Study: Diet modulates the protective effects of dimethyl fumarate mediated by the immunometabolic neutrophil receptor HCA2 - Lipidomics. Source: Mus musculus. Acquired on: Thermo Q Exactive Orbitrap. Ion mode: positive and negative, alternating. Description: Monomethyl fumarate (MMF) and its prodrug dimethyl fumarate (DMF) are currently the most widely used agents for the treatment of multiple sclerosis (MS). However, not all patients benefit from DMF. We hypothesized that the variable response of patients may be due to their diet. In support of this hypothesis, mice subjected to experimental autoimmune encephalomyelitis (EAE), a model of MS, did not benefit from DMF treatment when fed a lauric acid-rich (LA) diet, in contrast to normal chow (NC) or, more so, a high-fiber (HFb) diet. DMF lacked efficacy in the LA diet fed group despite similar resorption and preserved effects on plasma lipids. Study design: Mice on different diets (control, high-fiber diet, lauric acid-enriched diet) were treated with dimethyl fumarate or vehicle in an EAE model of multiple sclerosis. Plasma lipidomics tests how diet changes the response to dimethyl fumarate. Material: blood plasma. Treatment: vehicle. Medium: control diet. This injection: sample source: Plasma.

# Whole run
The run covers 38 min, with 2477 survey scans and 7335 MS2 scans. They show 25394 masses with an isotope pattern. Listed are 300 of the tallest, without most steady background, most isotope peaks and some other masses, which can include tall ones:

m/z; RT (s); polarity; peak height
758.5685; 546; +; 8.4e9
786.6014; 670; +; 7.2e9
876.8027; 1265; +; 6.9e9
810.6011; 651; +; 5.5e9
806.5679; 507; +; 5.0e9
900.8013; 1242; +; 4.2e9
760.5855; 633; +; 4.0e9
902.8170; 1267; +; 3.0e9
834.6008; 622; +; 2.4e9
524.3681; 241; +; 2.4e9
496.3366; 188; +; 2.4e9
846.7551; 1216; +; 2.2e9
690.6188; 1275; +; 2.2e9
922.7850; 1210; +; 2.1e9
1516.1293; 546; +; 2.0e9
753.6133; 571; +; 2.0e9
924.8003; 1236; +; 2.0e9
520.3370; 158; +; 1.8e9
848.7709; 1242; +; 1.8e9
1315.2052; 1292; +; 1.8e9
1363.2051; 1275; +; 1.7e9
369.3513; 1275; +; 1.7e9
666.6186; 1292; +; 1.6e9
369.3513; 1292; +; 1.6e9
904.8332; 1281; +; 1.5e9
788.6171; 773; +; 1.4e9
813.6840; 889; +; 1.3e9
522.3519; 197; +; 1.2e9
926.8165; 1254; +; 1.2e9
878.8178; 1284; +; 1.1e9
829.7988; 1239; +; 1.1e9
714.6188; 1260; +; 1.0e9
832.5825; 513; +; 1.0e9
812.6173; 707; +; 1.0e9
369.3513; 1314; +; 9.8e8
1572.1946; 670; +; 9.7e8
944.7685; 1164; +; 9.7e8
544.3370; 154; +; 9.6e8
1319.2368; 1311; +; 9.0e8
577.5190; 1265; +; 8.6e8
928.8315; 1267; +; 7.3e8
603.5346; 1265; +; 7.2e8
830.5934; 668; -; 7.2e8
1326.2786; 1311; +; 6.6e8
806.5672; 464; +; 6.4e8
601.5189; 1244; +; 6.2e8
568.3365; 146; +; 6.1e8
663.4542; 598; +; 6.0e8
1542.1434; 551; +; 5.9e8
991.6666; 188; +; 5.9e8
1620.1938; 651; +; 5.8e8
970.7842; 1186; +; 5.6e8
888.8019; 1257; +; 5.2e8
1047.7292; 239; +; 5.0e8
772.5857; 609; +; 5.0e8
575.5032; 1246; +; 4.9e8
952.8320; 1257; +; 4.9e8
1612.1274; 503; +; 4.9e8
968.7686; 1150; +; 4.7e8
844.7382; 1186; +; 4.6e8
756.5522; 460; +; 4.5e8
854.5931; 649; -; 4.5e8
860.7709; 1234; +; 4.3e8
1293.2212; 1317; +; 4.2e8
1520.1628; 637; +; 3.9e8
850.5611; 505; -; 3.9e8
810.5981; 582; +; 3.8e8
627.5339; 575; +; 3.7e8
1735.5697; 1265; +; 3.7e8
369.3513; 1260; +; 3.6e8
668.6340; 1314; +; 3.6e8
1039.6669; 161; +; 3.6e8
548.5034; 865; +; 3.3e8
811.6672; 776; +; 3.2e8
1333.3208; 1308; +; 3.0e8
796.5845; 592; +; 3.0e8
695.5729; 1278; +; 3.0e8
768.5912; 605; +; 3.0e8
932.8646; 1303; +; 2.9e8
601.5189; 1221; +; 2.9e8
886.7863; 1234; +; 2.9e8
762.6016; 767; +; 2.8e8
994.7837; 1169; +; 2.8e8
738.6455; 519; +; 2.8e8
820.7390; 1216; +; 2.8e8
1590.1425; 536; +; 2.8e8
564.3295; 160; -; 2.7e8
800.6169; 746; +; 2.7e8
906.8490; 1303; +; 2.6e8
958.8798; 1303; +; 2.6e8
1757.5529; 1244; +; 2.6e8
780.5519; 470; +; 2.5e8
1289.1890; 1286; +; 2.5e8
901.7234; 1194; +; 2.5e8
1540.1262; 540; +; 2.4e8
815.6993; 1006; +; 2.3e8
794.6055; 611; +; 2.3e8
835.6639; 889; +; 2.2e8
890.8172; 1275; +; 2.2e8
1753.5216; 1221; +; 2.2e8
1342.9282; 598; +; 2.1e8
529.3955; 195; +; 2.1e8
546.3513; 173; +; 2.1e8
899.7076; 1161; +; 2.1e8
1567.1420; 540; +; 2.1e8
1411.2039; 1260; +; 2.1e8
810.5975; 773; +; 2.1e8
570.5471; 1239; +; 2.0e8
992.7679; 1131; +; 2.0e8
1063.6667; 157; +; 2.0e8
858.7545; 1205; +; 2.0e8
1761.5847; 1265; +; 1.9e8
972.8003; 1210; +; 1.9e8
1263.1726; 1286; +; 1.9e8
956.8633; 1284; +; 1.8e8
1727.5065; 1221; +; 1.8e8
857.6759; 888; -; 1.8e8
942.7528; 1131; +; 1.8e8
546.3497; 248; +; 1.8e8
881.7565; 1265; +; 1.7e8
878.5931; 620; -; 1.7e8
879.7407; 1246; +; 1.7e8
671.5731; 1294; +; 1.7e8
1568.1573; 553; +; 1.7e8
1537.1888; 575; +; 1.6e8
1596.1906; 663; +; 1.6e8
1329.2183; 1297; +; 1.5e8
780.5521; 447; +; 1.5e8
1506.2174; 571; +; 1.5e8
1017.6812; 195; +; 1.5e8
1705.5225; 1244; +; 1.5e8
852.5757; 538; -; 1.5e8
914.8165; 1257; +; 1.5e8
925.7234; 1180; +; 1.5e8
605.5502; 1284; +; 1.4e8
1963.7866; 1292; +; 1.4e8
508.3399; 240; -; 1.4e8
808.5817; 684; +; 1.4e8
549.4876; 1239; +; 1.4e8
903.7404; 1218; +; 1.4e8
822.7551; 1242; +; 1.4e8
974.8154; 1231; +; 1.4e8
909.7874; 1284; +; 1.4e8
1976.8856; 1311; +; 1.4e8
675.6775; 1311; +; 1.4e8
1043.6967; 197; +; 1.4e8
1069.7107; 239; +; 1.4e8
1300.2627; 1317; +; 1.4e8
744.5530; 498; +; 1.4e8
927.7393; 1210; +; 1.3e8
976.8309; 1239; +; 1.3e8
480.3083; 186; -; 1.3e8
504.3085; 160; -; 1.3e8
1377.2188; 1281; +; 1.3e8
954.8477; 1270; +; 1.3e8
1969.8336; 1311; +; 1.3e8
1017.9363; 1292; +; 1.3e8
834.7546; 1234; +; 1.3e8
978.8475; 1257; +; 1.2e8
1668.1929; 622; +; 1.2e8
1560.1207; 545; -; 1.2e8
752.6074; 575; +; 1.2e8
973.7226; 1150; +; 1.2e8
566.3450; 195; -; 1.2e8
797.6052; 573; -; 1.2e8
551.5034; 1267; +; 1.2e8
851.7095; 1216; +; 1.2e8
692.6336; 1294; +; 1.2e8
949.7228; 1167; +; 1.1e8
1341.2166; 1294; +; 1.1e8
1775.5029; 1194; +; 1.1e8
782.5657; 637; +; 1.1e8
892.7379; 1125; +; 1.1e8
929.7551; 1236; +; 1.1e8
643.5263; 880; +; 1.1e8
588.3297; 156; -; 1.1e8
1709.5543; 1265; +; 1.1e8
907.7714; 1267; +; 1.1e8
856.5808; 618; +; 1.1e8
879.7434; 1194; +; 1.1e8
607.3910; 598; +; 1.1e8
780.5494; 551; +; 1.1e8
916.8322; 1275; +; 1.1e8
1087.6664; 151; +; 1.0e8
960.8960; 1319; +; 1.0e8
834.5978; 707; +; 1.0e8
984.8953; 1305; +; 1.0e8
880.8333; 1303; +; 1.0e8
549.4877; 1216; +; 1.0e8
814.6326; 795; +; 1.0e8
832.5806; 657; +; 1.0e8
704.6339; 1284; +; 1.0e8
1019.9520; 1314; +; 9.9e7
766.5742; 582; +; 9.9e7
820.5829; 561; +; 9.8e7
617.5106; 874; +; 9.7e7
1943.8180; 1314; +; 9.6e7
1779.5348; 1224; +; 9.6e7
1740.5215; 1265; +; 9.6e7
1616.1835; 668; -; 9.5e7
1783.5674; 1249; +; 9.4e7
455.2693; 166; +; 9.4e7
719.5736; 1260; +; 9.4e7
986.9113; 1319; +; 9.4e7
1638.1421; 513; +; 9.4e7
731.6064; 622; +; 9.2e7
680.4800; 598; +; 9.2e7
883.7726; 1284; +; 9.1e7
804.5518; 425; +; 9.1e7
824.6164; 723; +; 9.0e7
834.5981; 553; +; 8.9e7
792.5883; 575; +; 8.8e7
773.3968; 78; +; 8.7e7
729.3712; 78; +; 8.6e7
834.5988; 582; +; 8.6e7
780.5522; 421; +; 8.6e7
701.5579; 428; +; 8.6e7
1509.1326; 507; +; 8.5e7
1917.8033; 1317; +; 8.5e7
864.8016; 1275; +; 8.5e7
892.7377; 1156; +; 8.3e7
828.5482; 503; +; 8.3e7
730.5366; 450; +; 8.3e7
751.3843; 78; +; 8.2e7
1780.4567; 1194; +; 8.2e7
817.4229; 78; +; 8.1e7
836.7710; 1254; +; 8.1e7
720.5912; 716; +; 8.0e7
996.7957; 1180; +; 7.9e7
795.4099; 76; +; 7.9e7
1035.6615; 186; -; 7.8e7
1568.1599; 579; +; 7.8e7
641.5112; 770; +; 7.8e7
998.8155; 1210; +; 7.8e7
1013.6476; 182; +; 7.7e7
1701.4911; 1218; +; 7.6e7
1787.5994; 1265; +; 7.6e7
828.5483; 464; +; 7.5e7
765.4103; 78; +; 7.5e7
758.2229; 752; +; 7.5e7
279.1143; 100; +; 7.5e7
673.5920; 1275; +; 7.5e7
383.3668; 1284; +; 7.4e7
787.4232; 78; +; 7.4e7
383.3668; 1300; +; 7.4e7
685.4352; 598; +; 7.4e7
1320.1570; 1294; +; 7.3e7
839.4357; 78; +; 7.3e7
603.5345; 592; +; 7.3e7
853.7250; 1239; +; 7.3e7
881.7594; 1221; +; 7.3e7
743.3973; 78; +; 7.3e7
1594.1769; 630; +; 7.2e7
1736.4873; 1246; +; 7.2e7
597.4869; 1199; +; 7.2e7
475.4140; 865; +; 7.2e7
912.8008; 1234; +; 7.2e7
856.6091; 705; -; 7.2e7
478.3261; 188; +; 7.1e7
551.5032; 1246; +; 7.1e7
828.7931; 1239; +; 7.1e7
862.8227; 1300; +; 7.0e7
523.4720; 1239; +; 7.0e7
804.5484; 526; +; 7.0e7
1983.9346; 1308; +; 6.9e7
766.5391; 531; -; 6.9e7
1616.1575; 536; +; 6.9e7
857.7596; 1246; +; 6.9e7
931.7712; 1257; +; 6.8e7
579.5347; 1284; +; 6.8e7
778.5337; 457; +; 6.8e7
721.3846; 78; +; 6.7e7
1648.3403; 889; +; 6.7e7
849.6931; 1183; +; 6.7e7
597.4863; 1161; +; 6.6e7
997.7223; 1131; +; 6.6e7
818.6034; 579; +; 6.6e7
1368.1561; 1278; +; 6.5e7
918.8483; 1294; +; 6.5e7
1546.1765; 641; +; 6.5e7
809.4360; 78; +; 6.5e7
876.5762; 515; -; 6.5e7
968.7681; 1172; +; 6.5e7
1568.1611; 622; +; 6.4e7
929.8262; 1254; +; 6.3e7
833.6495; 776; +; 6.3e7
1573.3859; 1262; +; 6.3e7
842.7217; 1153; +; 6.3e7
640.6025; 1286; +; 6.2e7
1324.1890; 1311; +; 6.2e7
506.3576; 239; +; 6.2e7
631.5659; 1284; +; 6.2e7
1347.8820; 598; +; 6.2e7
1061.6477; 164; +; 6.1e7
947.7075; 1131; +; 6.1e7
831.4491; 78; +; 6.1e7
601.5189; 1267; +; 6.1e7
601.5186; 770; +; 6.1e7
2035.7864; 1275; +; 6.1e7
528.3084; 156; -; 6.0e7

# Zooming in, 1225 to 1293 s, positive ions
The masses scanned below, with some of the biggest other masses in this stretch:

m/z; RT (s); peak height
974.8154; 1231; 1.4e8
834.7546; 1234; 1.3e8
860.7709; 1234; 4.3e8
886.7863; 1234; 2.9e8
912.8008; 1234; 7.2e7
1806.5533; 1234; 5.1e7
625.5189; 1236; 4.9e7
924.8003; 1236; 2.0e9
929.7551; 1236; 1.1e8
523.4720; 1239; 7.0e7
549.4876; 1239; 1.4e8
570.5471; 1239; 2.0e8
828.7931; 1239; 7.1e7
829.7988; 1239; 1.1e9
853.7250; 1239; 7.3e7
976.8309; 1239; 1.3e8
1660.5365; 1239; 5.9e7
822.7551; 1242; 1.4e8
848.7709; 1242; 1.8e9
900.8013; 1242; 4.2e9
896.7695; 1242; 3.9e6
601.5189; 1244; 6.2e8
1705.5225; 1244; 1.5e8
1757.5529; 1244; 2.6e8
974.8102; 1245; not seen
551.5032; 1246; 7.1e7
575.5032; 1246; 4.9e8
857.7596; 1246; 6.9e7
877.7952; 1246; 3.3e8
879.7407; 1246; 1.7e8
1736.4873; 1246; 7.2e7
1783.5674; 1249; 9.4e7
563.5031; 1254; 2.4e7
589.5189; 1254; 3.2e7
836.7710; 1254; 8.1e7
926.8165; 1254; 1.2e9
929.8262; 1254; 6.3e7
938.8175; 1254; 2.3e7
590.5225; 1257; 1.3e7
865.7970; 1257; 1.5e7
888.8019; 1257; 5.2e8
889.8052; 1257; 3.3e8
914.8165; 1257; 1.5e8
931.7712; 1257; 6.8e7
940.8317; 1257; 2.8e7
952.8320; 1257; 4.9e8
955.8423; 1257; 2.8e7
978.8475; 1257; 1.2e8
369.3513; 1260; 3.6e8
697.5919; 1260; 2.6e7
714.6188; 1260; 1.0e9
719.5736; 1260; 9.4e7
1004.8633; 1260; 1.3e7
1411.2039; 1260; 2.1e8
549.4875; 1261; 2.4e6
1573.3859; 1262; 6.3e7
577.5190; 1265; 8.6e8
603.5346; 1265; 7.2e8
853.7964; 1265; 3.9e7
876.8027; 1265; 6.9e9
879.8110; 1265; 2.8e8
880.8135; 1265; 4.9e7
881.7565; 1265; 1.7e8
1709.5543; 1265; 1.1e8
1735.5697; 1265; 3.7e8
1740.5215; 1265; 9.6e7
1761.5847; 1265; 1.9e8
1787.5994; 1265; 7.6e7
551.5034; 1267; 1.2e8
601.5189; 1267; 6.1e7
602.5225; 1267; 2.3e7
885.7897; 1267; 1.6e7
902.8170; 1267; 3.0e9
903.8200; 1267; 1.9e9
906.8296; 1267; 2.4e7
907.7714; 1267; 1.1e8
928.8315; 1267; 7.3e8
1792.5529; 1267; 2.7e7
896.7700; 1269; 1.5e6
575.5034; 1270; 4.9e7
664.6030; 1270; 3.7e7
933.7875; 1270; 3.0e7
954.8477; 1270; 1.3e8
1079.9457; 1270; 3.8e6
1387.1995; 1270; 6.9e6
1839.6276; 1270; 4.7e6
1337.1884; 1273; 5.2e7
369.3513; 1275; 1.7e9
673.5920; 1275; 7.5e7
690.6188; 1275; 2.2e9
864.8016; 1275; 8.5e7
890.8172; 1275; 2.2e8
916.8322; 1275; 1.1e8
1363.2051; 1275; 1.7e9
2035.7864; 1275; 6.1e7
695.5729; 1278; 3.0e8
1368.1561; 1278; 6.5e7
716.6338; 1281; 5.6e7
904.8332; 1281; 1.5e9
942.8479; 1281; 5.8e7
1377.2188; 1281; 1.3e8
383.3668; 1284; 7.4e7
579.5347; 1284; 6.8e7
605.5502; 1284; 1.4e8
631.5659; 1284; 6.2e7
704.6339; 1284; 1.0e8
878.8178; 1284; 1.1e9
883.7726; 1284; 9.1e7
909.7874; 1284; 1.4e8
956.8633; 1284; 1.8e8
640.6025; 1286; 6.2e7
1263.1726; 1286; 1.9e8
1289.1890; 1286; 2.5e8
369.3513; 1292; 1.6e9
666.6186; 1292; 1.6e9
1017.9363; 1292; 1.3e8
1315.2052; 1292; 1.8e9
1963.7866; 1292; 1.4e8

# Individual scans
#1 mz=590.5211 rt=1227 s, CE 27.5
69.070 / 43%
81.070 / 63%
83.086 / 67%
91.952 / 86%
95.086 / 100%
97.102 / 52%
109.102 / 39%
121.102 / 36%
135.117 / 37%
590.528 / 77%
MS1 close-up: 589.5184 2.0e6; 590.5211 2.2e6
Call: Fragments with one fitting formula: 135.117 C10H15+, 121.102 C9H13+, 109.102 C8H13+, 97.102 C7H13+, 95.086 C7H11+, 83.086 C6H11+, 81.070 C6H9+, 69.070 C5H9+.

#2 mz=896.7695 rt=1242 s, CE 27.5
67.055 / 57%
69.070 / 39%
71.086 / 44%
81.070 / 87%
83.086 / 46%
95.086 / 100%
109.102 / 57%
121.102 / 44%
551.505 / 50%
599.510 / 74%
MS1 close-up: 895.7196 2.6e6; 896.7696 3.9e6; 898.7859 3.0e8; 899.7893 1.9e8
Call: Likely formula C57H98O6 ([M+NH4]+, ion C57H102NO6+). Confidence 0.99. Class: Glycerolipids.
Peak assignments:
599.510: C39H67O4+
551.505: C35H67O4+
121.102: C9H13+
109.102: C8H13+
95.086: C7H11+
83.086: C6H11+
81.070: C6H9+
71.086: C5H11+
69.070: C5H9+
67.055: C5H7+

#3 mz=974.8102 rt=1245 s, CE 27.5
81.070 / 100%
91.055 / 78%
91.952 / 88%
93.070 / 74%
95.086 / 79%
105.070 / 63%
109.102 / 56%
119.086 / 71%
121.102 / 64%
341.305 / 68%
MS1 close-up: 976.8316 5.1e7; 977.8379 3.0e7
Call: Tentative composition C63H108NO6+. Confidence 0.86. Class: Glycerolipids.
Peak assignments:
341.305: C21H41O3+
121.102: C9H13+
119.086: C9H11+
109.102: C8H13+
105.070: C8H9+
95.086: C7H11+
93.070: C7H9+
91.055: C7H7+
81.070: C6H9+

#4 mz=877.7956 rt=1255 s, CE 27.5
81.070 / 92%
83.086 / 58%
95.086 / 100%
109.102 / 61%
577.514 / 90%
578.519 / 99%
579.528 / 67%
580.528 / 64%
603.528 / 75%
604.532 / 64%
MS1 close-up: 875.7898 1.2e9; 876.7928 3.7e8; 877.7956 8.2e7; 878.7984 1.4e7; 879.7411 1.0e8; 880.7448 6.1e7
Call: Ion formula C54H105N2O6+; adduct and structure open. Another ion of the same compound would help confirm this. Confidence 0.91.
Peak assignments:
604.532: C38H70NO4+
603.528: C38H69NO4+•
580.528: C36H70NO4+
578.519: C36H68NO4+
577.514: C32H69N2O6+
109.102: C8H13+
95.086: C7H11+
83.086: C6H11+
81.070: C6H9+

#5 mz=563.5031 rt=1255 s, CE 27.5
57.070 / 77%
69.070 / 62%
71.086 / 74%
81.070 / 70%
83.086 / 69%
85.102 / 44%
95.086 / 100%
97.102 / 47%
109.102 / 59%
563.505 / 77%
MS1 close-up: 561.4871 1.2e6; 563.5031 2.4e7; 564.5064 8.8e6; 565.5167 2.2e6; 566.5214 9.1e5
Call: Ion formula C36H67O4+; adduct and structure open. Confidence 0.99. Class: Glycerolipids.
Peak assignments:
563.505: precursor
109.102: C8H13+
97.102: C7H13+
95.086: C7H11+
85.102: C6H13+
83.086: C6H11+
81.070: C6H9+
71.086: C5H11+
69.070: C5H9+
57.070: C4H9+

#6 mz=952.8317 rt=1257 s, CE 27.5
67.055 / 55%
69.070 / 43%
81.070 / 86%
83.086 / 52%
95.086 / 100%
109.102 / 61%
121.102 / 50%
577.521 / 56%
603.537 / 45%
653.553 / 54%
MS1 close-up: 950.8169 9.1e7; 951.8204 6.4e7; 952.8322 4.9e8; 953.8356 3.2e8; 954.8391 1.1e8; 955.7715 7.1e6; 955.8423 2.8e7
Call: Ion formula C61H110NO6+; adduct and structure open. Confidence 1.00. Class: Glycerolipids.
Peak assignments:
653.553: C43H73O4+
603.537: C39H71O4+
577.521: C37H69O4+
121.102: C9H13+
109.102: C8H13+
95.086: C7H11+
83.086: C6H11+
81.070: C6H9+
69.070: C5H9+
67.055: C5H7+

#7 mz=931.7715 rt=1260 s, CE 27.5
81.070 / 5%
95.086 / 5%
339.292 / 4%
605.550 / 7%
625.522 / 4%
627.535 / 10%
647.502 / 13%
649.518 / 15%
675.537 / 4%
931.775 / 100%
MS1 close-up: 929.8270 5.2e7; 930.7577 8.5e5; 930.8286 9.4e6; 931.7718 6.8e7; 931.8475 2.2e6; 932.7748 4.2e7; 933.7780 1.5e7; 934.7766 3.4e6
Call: Likely formula C59H104O6 ([M+Na]+, ion C59H104NaO6+). Confidence 0.94. Class: Glycerolipids.
Peak assignments:
931.775: precursor
675.537: C43H72NaO4+
647.502: C41H68NaO4+
339.292: C21H39O3+
95.086: C7H11+
81.070: C6H9+

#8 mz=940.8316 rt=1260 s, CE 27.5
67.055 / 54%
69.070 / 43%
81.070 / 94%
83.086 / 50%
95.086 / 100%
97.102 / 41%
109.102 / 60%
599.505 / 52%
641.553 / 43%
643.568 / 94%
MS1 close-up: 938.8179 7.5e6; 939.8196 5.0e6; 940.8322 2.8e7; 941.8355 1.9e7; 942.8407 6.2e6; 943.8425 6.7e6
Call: Level 3: TG 57:5 | C60H106O6 | [M+NH4]+. Sum composition; the individual chains are not resolved.
Peak assignments:
643.568: C42H75O4+
641.553: C42H73O4+
599.505: C39H67O4+
109.102: C8H13+
97.102: C7H13+
95.086: C7H11+
83.086: C6H11+
81.070: C6H9+
69.070: C5H9+
67.055: C5H7+

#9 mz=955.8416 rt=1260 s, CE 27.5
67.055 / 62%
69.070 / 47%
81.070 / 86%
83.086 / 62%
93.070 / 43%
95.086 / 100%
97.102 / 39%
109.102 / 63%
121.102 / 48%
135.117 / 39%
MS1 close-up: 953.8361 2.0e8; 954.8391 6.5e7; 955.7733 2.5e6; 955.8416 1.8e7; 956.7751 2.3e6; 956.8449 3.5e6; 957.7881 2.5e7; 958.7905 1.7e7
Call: Ion formula C60H111N2O6+; adduct and structure open. Another ion of the same compound would help confirm this. Confidence 0.97.
Peak assignments:
135.117: C10H15+
121.102: C9H13+
109.102: C8H13+
97.102: C7H13+
95.086: C7H11+
93.070: C7H9+
83.086: C6H11+
81.070: C6H9+
69.070: C5H9+
67.055: C5H7+

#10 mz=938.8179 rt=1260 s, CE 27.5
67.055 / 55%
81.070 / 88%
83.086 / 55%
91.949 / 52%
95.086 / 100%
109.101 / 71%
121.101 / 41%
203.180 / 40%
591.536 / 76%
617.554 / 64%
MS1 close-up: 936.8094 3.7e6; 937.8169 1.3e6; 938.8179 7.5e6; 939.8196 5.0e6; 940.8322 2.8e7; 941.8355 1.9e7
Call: Level 3: TG 57:6 | C60H104O6 | [M+NH4]+.
Peak assignments:
617.554: C40H73O4+
591.536: C38H71O4+
203.180: C15H23+
121.101: C9H13+
109.101: C8H13+
95.086: C7H11+
83.086: C6H11+
81.070: C6H9+
67.055: C5H7+

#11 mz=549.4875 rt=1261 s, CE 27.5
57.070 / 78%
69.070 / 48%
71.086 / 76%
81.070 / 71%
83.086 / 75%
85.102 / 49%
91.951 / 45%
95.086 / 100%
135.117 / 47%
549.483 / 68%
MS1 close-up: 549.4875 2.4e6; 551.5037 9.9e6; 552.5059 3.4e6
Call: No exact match. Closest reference: DG 34:1 ([M+H-H2O]+ 577.5190), shifted by -28.0313 (-C2H4). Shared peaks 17, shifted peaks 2. That gives C35H65O4+. The scaffold is a hypothesis.
Peak assignments:
135.117: C10H15+
95.086: C7H11+
85.102: C6H13+
83.086: C6H11+
81.070: C6H9+
71.086: C5H11+
69.070: C5H9+
57.070: C4H9+

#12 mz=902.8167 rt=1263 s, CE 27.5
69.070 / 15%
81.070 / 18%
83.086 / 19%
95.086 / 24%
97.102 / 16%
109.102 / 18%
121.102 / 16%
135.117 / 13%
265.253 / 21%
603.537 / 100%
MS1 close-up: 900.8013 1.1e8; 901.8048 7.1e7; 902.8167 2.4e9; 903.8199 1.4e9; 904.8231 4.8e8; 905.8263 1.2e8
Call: triacylglycerol; TG 54:3; C57H104O6; [M+NH4]+.
Peak assignments:
603.537: C39H71O4+
265.253: C18H33O+
135.117: C10H15+
121.102: C9H13+
109.102: C8H13+
97.102: C7H13+
95.086: C7H11+
83.086: C6H11+
81.070: C6H9+
69.070: C5H9+

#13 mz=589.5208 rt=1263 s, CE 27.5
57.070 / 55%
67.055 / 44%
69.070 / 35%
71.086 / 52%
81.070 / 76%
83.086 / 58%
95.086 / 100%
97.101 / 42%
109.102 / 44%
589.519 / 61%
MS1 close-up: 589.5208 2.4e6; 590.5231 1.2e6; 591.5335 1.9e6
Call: Ion formula C38H69O4+; adduct and structure open. Confidence 0.99. Class: Glycerolipids.
Peak assignments:
589.519: precursor
109.102: C8H13+
97.101: C7H13+
95.086: C7H11+
83.086: C6H11+
81.070: C6H9+
71.086: C5H11+
69.070: C5H9+
67.055: C5H7+
57.070: C4H9+

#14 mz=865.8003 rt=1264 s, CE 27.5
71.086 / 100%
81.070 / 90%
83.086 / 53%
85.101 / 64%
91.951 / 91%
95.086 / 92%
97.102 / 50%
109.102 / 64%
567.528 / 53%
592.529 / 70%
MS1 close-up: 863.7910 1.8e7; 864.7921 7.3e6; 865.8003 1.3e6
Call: Ion formula C53H105N2O6+; adduct and structure open. Another ion of the same compound would help confirm this. Confidence 0.93.
Peak assignments:
592.529: C37H70NO4+
109.102: C8H13+
97.102: C7H13+
95.086: C7H11+
85.101: C6H13+
83.086: C6H11+
81.070: C6H9+
71.086: C5H11+

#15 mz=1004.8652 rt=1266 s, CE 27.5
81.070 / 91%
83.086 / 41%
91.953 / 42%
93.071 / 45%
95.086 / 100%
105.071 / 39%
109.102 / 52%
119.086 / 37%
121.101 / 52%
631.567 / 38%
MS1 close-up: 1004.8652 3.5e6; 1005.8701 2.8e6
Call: Ion formula C65H114NO6+; adduct and structure open. Confidence 0.98. Class: Glycerolipids.
Peak assignments:
631.567: C41H75O4+
121.101: C9H13+
119.086: C9H11+
109.102: C8H13+
105.071: C8H9+
95.086: C7H11+
93.071: C7H9+
83.086: C6H11+
81.070: C6H9+

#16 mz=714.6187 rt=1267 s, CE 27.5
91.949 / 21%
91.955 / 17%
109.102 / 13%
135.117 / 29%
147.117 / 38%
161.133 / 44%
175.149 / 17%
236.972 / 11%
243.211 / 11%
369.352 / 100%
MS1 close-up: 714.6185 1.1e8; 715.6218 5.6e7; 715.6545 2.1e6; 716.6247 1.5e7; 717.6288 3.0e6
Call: CE 22:6, C49H76O2, [M+NH4]+; cholesteryl ester by its class-specific fragments.
Peak assignments:
369.352: C27H45+
243.211: C18H27+
175.149: C13H19+
161.133: C12H17+
147.117: C11H15+
135.117: C10H15+
109.102: C8H13+

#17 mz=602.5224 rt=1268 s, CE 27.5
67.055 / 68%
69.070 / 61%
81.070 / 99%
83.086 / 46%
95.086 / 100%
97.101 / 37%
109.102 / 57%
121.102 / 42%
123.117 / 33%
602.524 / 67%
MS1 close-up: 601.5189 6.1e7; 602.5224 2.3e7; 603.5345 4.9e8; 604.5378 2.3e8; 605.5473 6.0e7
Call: Fragments with one fitting formula: 123.117 C9H15+, 121.102 C9H13+, 109.102 C8H13+, 97.101 C7H13+, 95.086 C7H11+, 83.086 C6H11+, 81.070 C6H9+, 69.070 C5H9+, 67.055 C5H7+.

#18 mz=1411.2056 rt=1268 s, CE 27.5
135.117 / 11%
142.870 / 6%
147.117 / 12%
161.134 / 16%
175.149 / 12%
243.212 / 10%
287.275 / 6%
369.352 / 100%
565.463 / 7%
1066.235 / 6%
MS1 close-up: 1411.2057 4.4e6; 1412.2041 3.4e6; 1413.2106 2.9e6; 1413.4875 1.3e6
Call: Appears at about the same time as scan 16, and together they fit one molecule, C49H76O2, as [M+NH4]+ there and [2M+NH4]+ here. Likely the lipid CE 22:6 (C49H76O2, [2M+NH4]+). Another ion of the same compound would help confirm this. Confidence 0.75.
Peak assignments:
369.352: C27H45+
287.275: C21H35+
243.212: C18H27+
175.149: C13H19+
161.134: C12H17+
147.117: C11H15+
135.117: C10H15+

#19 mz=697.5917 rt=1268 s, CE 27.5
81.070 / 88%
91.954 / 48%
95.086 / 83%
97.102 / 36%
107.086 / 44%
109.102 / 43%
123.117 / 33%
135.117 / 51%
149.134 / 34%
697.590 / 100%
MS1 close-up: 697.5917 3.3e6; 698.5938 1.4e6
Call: Tentative composition C49H77O2+. Another ion of the same compound would help confirm this. Confidence 0.84.
Peak assignments:
697.590: precursor
149.134: C11H17+
135.117: C10H15+
123.117: C9H15+
109.102: C8H13+
107.086: C8H11+
97.102: C7H13+
95.086: C7H11+
81.070: C6H9+

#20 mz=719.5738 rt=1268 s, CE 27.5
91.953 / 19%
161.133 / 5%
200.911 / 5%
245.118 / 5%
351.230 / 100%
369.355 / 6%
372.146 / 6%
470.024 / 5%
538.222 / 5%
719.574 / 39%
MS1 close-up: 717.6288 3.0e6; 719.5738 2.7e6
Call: Appears at about the same time as scan 16, and the two masses fit one molecule, C49H76O2, as [M+NH4]+ there and [M+Na]+ here. Likely the lipid CE 22:6 (C49H76O2, [M+Na]+). Another ion of the same compound would help confirm this. Confidence 0.76.
Peak assignments:
719.574: precursor
369.355: C27H45+
351.230: C22H32NaO2+
161.133: C12H17+

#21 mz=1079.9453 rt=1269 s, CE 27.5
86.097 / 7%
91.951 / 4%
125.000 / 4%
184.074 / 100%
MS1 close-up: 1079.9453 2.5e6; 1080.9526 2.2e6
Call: Tentative composition C65H128N2O7P+. Confidence 0.71.
Peak assignments:
184.074: C5H15NO4P+
125.000: C2H6O4P+
86.097: C5H12N+

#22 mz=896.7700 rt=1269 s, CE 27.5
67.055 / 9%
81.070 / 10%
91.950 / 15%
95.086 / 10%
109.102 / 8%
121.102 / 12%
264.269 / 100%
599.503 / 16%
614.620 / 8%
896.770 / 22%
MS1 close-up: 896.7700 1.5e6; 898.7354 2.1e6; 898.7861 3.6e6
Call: Tentative composition C57H102NO6+. A better scan would help confirm this. Confidence 0.76.
Peak assignments:
896.770: precursor
599.503: C39H67O4+
264.269: C18H34N+
121.102: C9H13+
109.102: C8H13+
95.086: C7H11+
81.070: C6H9+
67.055: C5H7+

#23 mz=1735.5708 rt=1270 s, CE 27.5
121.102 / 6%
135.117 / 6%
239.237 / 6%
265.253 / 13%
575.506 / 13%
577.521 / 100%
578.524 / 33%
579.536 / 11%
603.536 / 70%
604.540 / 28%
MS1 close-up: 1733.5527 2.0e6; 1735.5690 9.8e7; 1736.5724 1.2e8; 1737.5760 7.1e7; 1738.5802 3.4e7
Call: Ion formula C110H208NO12+; adduct and structure open. Another ion of the same compound would help confirm this. Much of the strong signal is not assigned to this ion.

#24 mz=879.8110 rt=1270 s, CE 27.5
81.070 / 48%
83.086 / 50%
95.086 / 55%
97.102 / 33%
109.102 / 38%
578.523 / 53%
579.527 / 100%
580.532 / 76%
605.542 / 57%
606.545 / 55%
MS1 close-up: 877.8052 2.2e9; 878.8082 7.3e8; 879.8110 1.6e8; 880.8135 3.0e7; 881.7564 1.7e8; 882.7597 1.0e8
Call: Tentative composition C54H107N2O6+. Another ion of the same compound would help confirm this. Confidence 0.89.
Peak assignments:
606.545: C38H72NO4+
605.542: C38H71NO4+•
580.532: C36H70NO4+
109.102: C8H13+
97.102: C7H13+
95.086: C7H11+
83.086: C6H11+
81.070: C6H9+

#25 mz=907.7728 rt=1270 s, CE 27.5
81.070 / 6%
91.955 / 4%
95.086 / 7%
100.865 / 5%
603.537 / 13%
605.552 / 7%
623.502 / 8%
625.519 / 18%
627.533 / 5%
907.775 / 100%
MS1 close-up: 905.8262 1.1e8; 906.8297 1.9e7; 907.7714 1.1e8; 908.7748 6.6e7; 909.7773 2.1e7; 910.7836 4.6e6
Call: Elutes with scan 12, and together they fit one molecule, C57H104O6, as [M+NH4]+ there and [M+Na]+ here. So this ion is probably C57H104NaO6+.
Peak assignments:
907.775: precursor
623.502: C39H68NaO4+
95.086: C7H11+
81.070: C6H9+

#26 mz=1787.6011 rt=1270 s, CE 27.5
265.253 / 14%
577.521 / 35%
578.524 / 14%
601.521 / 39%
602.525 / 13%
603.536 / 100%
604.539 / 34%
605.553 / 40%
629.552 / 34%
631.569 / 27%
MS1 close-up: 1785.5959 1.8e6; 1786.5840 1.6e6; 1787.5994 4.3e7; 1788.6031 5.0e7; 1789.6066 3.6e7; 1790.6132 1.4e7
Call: Comes out with scan 12, and together they fit one molecule, C57H104O6, as [M+NH4]+ there and [2M+NH4]+ here. So this ion is probably C114H212NO12+.

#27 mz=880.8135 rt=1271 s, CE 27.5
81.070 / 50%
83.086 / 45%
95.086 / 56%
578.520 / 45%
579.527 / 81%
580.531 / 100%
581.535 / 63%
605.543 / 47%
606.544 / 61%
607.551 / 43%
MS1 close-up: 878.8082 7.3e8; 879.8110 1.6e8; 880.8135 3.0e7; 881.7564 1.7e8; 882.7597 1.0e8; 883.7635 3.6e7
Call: Fragments with one fitting formula: 95.086 C7H11+, 83.086 C6H11+, 81.070 C6H9+.

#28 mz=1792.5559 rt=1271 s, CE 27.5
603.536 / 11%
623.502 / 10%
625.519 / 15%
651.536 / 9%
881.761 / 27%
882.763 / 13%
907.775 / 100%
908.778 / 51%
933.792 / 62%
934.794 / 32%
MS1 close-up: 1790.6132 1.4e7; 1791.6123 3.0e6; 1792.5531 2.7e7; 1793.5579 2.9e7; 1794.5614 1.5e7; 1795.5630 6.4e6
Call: Comes out with scan 12, and together they fit one molecule, C57H104O6, as [M+NH4]+ there and [2M+Na]+ here. So this ion is probably C114H208NaO12+.

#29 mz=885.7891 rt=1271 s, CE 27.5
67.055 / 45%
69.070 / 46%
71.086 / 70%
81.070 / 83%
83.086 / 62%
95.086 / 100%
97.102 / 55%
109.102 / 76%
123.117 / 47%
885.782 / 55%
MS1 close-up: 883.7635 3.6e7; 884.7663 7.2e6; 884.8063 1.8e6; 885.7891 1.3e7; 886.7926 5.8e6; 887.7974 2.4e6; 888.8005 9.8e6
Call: Elutes with scan 12, and the two masses fit one molecule, C57H104O6, as [M+NH4]+ there and [M+H]+ here. Level 3: C57H104O6 | [M+H]+ | TG 54:3 or isomer. Class: triacylglycerol.
Peak assignments:
123.117: C9H15+
109.102: C8H13+
97.102: C7H13+
95.086: C7H11+
83.086: C6H11+
81.070: C6H9+
69.070: C5H9+
67.055: C5H7+

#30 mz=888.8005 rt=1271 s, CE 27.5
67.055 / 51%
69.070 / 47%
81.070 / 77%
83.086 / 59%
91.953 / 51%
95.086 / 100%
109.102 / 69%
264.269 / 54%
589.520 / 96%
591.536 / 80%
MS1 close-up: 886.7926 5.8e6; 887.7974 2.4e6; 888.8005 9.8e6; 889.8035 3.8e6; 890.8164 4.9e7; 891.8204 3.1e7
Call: Ion formula C56H106NO6+; adduct and structure open. Confidence 1.00. Class: Glycerolipids.
Peak assignments:
591.536: C38H71O4+
589.520: C38H69O4+
264.269: C18H34N+
109.102: C8H13+
95.086: C7H11+
83.086: C6H11+
81.070: C6H9+
69.070: C5H9+
67.055: C5H7+

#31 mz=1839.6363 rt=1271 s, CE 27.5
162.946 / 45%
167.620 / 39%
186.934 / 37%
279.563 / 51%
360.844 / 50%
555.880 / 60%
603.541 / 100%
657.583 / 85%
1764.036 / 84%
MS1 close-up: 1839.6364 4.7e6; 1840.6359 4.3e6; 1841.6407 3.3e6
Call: Ion formula C118H216NO12+; adduct and structure open. Another ion of the same compound would help confirm this. Much of the strong signal is not assigned to this ion.

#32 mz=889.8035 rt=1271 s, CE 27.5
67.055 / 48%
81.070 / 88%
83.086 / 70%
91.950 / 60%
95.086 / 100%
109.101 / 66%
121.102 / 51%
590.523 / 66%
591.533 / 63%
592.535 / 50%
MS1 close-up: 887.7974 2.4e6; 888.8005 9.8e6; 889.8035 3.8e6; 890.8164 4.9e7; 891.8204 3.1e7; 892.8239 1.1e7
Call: Tentative composition C55H105N2O6+. Another ion of the same compound would help confirm this. Confidence 0.64.
Peak assignments:
592.535: C37H70NO4+
121.102: C9H13+
109.101: C8H13+
95.086: C7H11+
83.086: C6H11+
81.070: C6H9+
67.055: C5H7+

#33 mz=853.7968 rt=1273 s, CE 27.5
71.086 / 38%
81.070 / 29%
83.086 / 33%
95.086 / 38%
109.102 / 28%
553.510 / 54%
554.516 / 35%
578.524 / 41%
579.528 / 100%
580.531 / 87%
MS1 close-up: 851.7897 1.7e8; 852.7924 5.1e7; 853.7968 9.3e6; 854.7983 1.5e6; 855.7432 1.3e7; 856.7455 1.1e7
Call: Fragments with one fitting formula: 109.102 C8H13+, 95.086 C7H11+, 83.086 C6H11+, 81.070 C6H9+, 71.086 C5H11+.

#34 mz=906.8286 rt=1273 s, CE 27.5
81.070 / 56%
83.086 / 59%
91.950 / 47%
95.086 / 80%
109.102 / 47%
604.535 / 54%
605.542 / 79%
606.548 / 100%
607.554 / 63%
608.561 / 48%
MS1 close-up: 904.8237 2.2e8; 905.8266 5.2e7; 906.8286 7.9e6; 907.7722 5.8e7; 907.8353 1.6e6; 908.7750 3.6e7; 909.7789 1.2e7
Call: Tentative composition C57H110NO6+. The selected precursor is its M+2 isotope peak. Confidence 0.79.

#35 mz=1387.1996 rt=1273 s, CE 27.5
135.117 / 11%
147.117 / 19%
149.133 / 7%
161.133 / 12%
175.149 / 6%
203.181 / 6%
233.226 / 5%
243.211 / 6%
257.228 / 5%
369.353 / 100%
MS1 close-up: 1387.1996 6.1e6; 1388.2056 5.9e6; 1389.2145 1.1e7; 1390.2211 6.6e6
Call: Fragments with one fitting formula: 161.133 C12H17+, 149.133 C11H17+, 147.117 C11H15+, 135.117 C10H15+.

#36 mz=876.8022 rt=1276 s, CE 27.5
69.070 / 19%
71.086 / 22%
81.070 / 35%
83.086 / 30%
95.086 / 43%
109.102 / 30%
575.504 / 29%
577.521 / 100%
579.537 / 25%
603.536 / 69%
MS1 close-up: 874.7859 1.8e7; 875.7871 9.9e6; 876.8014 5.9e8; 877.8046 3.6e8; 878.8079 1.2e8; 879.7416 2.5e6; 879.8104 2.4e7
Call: triacylglycerol; TG 52:2; C55H102O6; [M+NH4]+.
Peak assignments:
603.536: C39H71O4+
579.537: C37H71O4+
577.521: C37H69O4+
575.504: C37H67O4+
109.102: C8H13+
95.086: C7H11+
83.086: C6H11+
81.070: C6H9+
71.086: C5H11+
69.070: C5H9+

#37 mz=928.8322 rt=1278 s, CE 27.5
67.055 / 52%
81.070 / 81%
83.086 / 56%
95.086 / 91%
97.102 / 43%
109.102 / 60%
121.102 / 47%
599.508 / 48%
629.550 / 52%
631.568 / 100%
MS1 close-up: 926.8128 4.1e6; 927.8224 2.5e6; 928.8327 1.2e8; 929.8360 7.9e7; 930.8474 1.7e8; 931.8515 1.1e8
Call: triacylglycerol; TG 56:4; C59H106O6; [M+NH4]+.
Peak assignments:
631.568: C41H75O4+
629.550: C41H73O4+
599.508: C39H67O4+
121.102: C9H13+
109.102: C8H13+
97.102: C7H13+
95.086: C7H11+
83.086: C6H11+
81.070: C6H9+
67.055: C5H7+

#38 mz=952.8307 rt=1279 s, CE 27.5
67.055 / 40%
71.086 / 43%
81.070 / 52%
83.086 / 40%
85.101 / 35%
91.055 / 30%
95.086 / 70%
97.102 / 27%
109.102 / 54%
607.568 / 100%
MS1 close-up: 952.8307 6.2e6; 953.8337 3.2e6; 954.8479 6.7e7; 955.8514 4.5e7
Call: Level 3: TG 58:6 | C61H106O6 | [M+NH4]+. Only the total of carbons and double bonds is known.
Peak assignments:
607.568: C39H75O4+
109.102: C8H13+
97.102: C7H13+
95.086: C7H11+
91.055: C7H7+
85.101: C6H13+
83.086: C6H11+
81.070: C6H9+
71.086: C5H11+
67.055: C5H7+

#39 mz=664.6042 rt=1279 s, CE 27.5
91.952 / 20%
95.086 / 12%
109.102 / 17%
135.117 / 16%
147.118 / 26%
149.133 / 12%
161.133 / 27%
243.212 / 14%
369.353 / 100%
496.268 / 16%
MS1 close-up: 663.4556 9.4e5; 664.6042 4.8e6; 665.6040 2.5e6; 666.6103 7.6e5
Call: cholesteryl ester; CE 18:3; C45H74O2; [M+NH4]+.
Peak assignments:
369.353: C27H45+
243.212: C18H27+
161.133: C12H17+
149.133: C11H17+
147.118: C11H15+
135.117: C10H15+
109.102: C8H13+
95.086: C7H11+

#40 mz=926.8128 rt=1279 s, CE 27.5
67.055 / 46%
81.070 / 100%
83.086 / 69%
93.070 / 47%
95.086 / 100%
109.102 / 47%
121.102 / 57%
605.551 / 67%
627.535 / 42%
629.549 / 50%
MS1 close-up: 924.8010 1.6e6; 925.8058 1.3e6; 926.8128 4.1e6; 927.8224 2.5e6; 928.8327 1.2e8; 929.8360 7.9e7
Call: This mass peaks at the same time as that of scan 7, and the two masses fit one molecule, C59H104O6, as [M+Na]+ there and [M+NH4]+ here. So this ion is probably C59H108NO6+.
Peak assignments:
629.549: C41H73O4+
627.535: C41H71O4+
605.551: C39H73O4+
121.102: C9H13+
109.102: C8H13+
95.086: C7H11+
93.070: C7H9+
83.086: C6H11+
81.070: C6H9+
67.055: C5H7+

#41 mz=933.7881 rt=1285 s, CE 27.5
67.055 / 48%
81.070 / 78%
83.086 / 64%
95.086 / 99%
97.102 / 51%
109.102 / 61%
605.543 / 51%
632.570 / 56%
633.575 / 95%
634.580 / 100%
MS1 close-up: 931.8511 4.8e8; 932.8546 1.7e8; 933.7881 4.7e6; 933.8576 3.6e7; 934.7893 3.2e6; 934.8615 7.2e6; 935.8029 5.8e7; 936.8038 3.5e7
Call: Appears at about the same time as scan 37, and together they fit one molecule, C59H106O6, as [M+NH4]+ there and [M+Na]+ here. So this ion is probably C59H106NaO6+.
Peak assignments:
109.102: C8H13+
97.102: C7H13+
95.086: C7H11+
83.086: C6H11+
81.070: C6H9+
67.055: C5H7+

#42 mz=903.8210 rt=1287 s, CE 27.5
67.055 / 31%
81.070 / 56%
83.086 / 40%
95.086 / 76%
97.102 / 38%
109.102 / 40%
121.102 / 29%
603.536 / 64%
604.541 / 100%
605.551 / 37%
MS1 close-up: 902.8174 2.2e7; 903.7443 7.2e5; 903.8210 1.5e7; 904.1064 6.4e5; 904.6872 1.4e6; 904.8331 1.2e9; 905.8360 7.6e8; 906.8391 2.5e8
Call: Tentative composition C57H108NO6+.

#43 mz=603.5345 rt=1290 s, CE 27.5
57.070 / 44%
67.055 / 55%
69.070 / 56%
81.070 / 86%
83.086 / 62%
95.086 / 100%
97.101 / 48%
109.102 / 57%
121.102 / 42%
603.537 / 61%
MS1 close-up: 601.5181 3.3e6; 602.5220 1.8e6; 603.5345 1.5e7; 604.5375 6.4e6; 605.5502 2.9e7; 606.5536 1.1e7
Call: This mass peaks at the same time as that of scan 12, which has this ion among its fragments, so it may be a piece broken off in the ion source. From this scan alone: Likely formula C39H72O5 ([M+H-H2O]+, ion C39H71O4+). Confidence 0.81.
Peak assignments:
603.537: precursor
121.102: C9H13+
109.102: C8H13+
97.101: C7H13+
95.086: C7H11+
83.086: C6H11+
81.070: C6H9+
69.070: C5H9+
67.055: C5H7+
57.070: C4H9+

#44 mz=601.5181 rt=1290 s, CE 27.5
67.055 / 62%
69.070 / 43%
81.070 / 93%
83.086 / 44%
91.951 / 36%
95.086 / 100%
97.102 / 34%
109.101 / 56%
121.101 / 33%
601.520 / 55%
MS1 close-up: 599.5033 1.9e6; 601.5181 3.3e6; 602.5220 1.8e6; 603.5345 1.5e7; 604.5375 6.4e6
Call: Likely formula C39H70O5 ([M+H-H2O]+, ion C39H69O4+). Confidence 0.90. Class: Glycerolipids.
Peak assignments:
601.520: precursor
121.101: C9H13+
109.101: C8H13+
97.102: C7H13+
95.086: C7H11+
83.086: C6H11+
81.070: C6H9+
69.070: C5H9+
67.055: C5H7+

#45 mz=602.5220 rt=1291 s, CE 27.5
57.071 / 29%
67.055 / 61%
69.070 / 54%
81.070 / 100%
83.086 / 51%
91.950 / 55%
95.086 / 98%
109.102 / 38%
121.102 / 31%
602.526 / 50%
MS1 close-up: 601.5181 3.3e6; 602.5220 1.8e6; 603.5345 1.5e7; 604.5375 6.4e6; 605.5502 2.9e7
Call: Tentative composition C39H69O4+.

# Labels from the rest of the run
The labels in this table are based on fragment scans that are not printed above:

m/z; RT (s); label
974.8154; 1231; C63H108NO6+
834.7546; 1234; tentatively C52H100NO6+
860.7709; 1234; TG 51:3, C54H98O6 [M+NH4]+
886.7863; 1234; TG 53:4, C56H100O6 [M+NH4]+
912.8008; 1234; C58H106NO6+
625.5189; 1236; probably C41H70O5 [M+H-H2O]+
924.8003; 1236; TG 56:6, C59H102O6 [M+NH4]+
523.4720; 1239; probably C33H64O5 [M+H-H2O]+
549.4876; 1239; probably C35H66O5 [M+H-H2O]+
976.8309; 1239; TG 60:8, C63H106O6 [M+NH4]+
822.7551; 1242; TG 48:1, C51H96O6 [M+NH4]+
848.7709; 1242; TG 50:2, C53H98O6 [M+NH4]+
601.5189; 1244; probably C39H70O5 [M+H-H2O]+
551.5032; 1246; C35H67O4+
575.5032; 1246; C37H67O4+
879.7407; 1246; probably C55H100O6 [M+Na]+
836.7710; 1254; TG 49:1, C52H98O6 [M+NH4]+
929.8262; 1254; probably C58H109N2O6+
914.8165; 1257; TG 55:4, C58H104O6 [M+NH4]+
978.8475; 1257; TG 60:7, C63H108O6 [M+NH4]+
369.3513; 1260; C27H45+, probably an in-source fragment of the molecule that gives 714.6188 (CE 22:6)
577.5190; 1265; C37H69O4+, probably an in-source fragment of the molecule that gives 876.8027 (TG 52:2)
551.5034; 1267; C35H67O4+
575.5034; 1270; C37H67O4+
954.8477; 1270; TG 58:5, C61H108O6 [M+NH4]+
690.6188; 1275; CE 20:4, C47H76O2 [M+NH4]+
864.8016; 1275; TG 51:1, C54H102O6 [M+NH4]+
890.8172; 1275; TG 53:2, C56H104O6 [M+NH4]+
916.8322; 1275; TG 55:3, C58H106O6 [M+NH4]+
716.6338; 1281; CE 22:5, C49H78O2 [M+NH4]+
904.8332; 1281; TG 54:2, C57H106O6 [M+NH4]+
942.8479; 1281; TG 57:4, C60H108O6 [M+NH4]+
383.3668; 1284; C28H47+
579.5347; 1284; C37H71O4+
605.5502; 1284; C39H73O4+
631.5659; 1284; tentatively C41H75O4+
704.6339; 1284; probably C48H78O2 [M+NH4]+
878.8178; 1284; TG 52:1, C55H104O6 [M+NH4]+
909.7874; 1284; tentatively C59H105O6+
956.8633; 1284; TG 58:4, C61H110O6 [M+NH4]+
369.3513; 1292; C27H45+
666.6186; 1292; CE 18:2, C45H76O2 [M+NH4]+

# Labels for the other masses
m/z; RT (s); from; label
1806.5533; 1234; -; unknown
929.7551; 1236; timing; probably [M+Na]+ of the molecule that gives 924.8003 (TG 56:6)
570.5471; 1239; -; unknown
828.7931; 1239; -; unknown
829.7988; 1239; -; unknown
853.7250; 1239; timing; probably [M+Na]+ of the molecule that gives 848.7709 (TG 50:2)
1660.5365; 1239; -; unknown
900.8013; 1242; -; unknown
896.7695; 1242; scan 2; probably C57H98O6 [M+NH4]+
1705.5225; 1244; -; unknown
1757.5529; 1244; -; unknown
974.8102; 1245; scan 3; tentatively C63H108NO6+ (not in the survey scan, so doubtful)
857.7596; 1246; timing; probably [M+H]+ of the molecule that gives 879.7407 (C55H100O6)
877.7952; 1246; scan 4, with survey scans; probably an isotope peak of 874.7868, and not the ion that its scan alone suggests
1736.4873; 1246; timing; probably [2M+Na]+ of the molecule that gives 879.7407 (C55H100O6)
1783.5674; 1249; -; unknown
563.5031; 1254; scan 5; C36H67O4+
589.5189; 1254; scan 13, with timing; C38H69O4+, probably an in-source fragment of the molecule that gives 888.8019 (C56H106NO6+)
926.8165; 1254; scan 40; probably C59H104O6 [M+NH4]+
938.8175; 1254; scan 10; TG 57:6, C60H104O6 [M+NH4]+
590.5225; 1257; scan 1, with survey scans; probably an isotope peak of 589.5189
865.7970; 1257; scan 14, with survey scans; probably an isotope peak of 862.7869, and not the ion that its scan alone suggests
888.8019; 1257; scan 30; C56H106NO6+
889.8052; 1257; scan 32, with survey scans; probably an isotope peak of 888.8019, and not the ion that its scan alone suggests
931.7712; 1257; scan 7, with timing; probably [M+Na]+ of the molecule that gives 926.8165 (C59H104O6)
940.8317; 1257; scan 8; TG 57:5, C60H106O6 [M+NH4]+
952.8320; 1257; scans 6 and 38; TG 58:6, C61H106O6 [M+NH4]+
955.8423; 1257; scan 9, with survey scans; probably an isotope peak of 952.8320, and not the ion that its scan alone suggests
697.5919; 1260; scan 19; tentatively C49H77O2+
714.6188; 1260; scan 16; CE 22:6, C49H76O2 [M+NH4]+
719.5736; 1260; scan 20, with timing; probably [M+Na]+ of the molecule that gives 714.6188 (CE 22:6)
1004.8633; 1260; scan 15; C65H114NO6+
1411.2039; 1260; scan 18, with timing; probably [2M+NH4]+ of the molecule that gives 714.6188 (CE 22:6)
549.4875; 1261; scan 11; C35H65O4+
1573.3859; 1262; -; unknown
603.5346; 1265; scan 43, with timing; C39H71O4+, probably an in-source fragment of the molecule that gives 876.8027 (TG 52:2)
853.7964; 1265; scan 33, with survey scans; probably an isotope peak of 850.7867
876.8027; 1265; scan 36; TG 52:2, C55H102O6 [M+NH4]+
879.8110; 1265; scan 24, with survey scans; probably an isotope peak of 876.8027, and not the ion that its scan alone suggests
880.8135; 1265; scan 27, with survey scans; probably an isotope peak of 876.8027
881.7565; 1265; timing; probably [M+Na]+ of the molecule that gives 876.8027 (TG 52:2)
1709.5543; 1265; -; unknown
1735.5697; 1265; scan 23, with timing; probably [2M+NH4]+ of the molecule that gives 876.8027 (TG 52:2)
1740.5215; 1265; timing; probably [2M+Na]+ of the molecule that gives 876.8027 (TG 52:2)
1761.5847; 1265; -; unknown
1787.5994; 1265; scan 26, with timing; probably [2M+NH4]+ of the molecule that gives 902.8170 (TG 54:3)
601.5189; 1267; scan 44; probably C39H70O5 [M+H-H2O]+
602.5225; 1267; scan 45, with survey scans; probably an isotope peak of 601.5189
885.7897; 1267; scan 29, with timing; probably [M+H]+ of the molecule that gives 902.8170 (TG 54:3)
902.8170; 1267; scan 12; TG 54:3, C57H104O6 [M+NH4]+
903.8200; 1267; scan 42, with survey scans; probably an isotope peak of 902.8170
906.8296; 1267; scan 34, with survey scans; probably an isotope peak of 902.8170
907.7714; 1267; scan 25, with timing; probably [M+Na]+ of the molecule that gives 902.8170 (TG 54:3)
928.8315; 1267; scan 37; TG 56:4, C59H106O6 [M+NH4]+
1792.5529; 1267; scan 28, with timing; probably [2M+Na]+ of the molecule that gives 902.8170 (TG 54:3)
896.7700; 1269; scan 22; tentatively C57H102NO6+
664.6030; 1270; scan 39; CE 18:3, C45H74O2 [M+NH4]+
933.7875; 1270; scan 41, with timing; probably [M+Na]+ of the molecule that gives 928.8315 (TG 56:4)
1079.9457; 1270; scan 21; tentatively C65H128N2O7P+
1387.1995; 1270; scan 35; unknown
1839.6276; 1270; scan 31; probably C118H216NO12+ (the spectrum may be mixed)
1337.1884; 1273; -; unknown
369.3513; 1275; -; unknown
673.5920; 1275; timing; probably [M+H]+ of the molecule that gives 690.6188 (CE 20:4)
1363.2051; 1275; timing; probably [2M+NH4]+ of the molecule that gives 690.6188 (CE 20:4)
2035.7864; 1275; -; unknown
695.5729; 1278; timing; probably [M+Na]+ of the molecule that gives 690.6188 (CE 20:4)
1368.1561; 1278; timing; probably [2M+Na]+ of the molecule that gives 690.6188 (CE 20:4)
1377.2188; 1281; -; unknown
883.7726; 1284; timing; probably [M+Na]+ of the molecule that gives 878.8178 (TG 52:1)
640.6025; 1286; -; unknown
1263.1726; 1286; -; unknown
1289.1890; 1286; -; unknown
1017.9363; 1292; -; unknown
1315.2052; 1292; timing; probably [2M+NH4]+ of the molecule that gives 666.6186 (CE 18:2)
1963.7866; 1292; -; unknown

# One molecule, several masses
- At 1236 s, 2 masses probably come from one molecule, TG 56:6 (C59H102O6): 924.8003 [M+NH4]+ and 929.7551 [M+Na]+.
- At 1242 s, 2 masses probably come from one molecule, TG 50:2 (C53H98O6): 848.7709 [M+NH4]+ and 853.7250 [M+Na]+.
- At 1246 s, 3 masses probably come from one molecule, C55H100O6: 879.7407 [M+Na]+, 857.7596 [M+H]+ and 1736.4873 [2M+Na]+.
- At 1254 s, 2 masses probably come from one molecule, C59H104O6: 926.8165 [M+NH4]+ and 931.7712 [M+Na]+.
- At 1260 s, 4 masses probably come from one molecule, CE 22:6 (C49H76O2): 714.6188 [M+NH4]+, 719.5736 [M+Na]+, 1411.2039 [2M+NH4]+ and 369.3513 fragment.
- At 1265 s, 6 masses probably come from one molecule, TG 52:2 (C55H102O6): 876.8027 [M+NH4]+, 881.7565 [M+Na]+, 1740.5215 [2M+Na]+, 1735.5697 [2M+NH4]+, 577.5190 fragment and 603.5346 fragment.
- At 1267 s, 5 masses probably come from one molecule, TG 54:3 (C57H104O6): 902.8170 [M+NH4]+, 885.7897 [M+H]+, 907.7714 [M+Na]+, 1792.5529 [2M+Na]+ and 1787.5994 [2M+NH4]+.
- At 1267 s, 2 masses probably come from one molecule, TG 56:4 (C59H106O6): 928.8315 [M+NH4]+ and 933.7875 [M+Na]+.
- At 1275 s, 5 masses probably come from one molecule, CE 20:4 (C47H76O2): 690.6188 [M+NH4]+, 673.5920 [M+H]+, 695.5729 [M+Na]+, 1368.1561 [2M+Na]+ and 1363.2051 [2M+NH4]+.
- At 1284 s, 2 masses probably come from one molecule, TG 52:1 (C55H104O6): 878.8178 [M+NH4]+ and 883.7726 [M+Na]+.
- At 1292 s, 2 masses probably come from one molecule, CE 18:2 (C45H76O2): 666.6186 [M+NH4]+ and 1315.2052 [2M+NH4]+.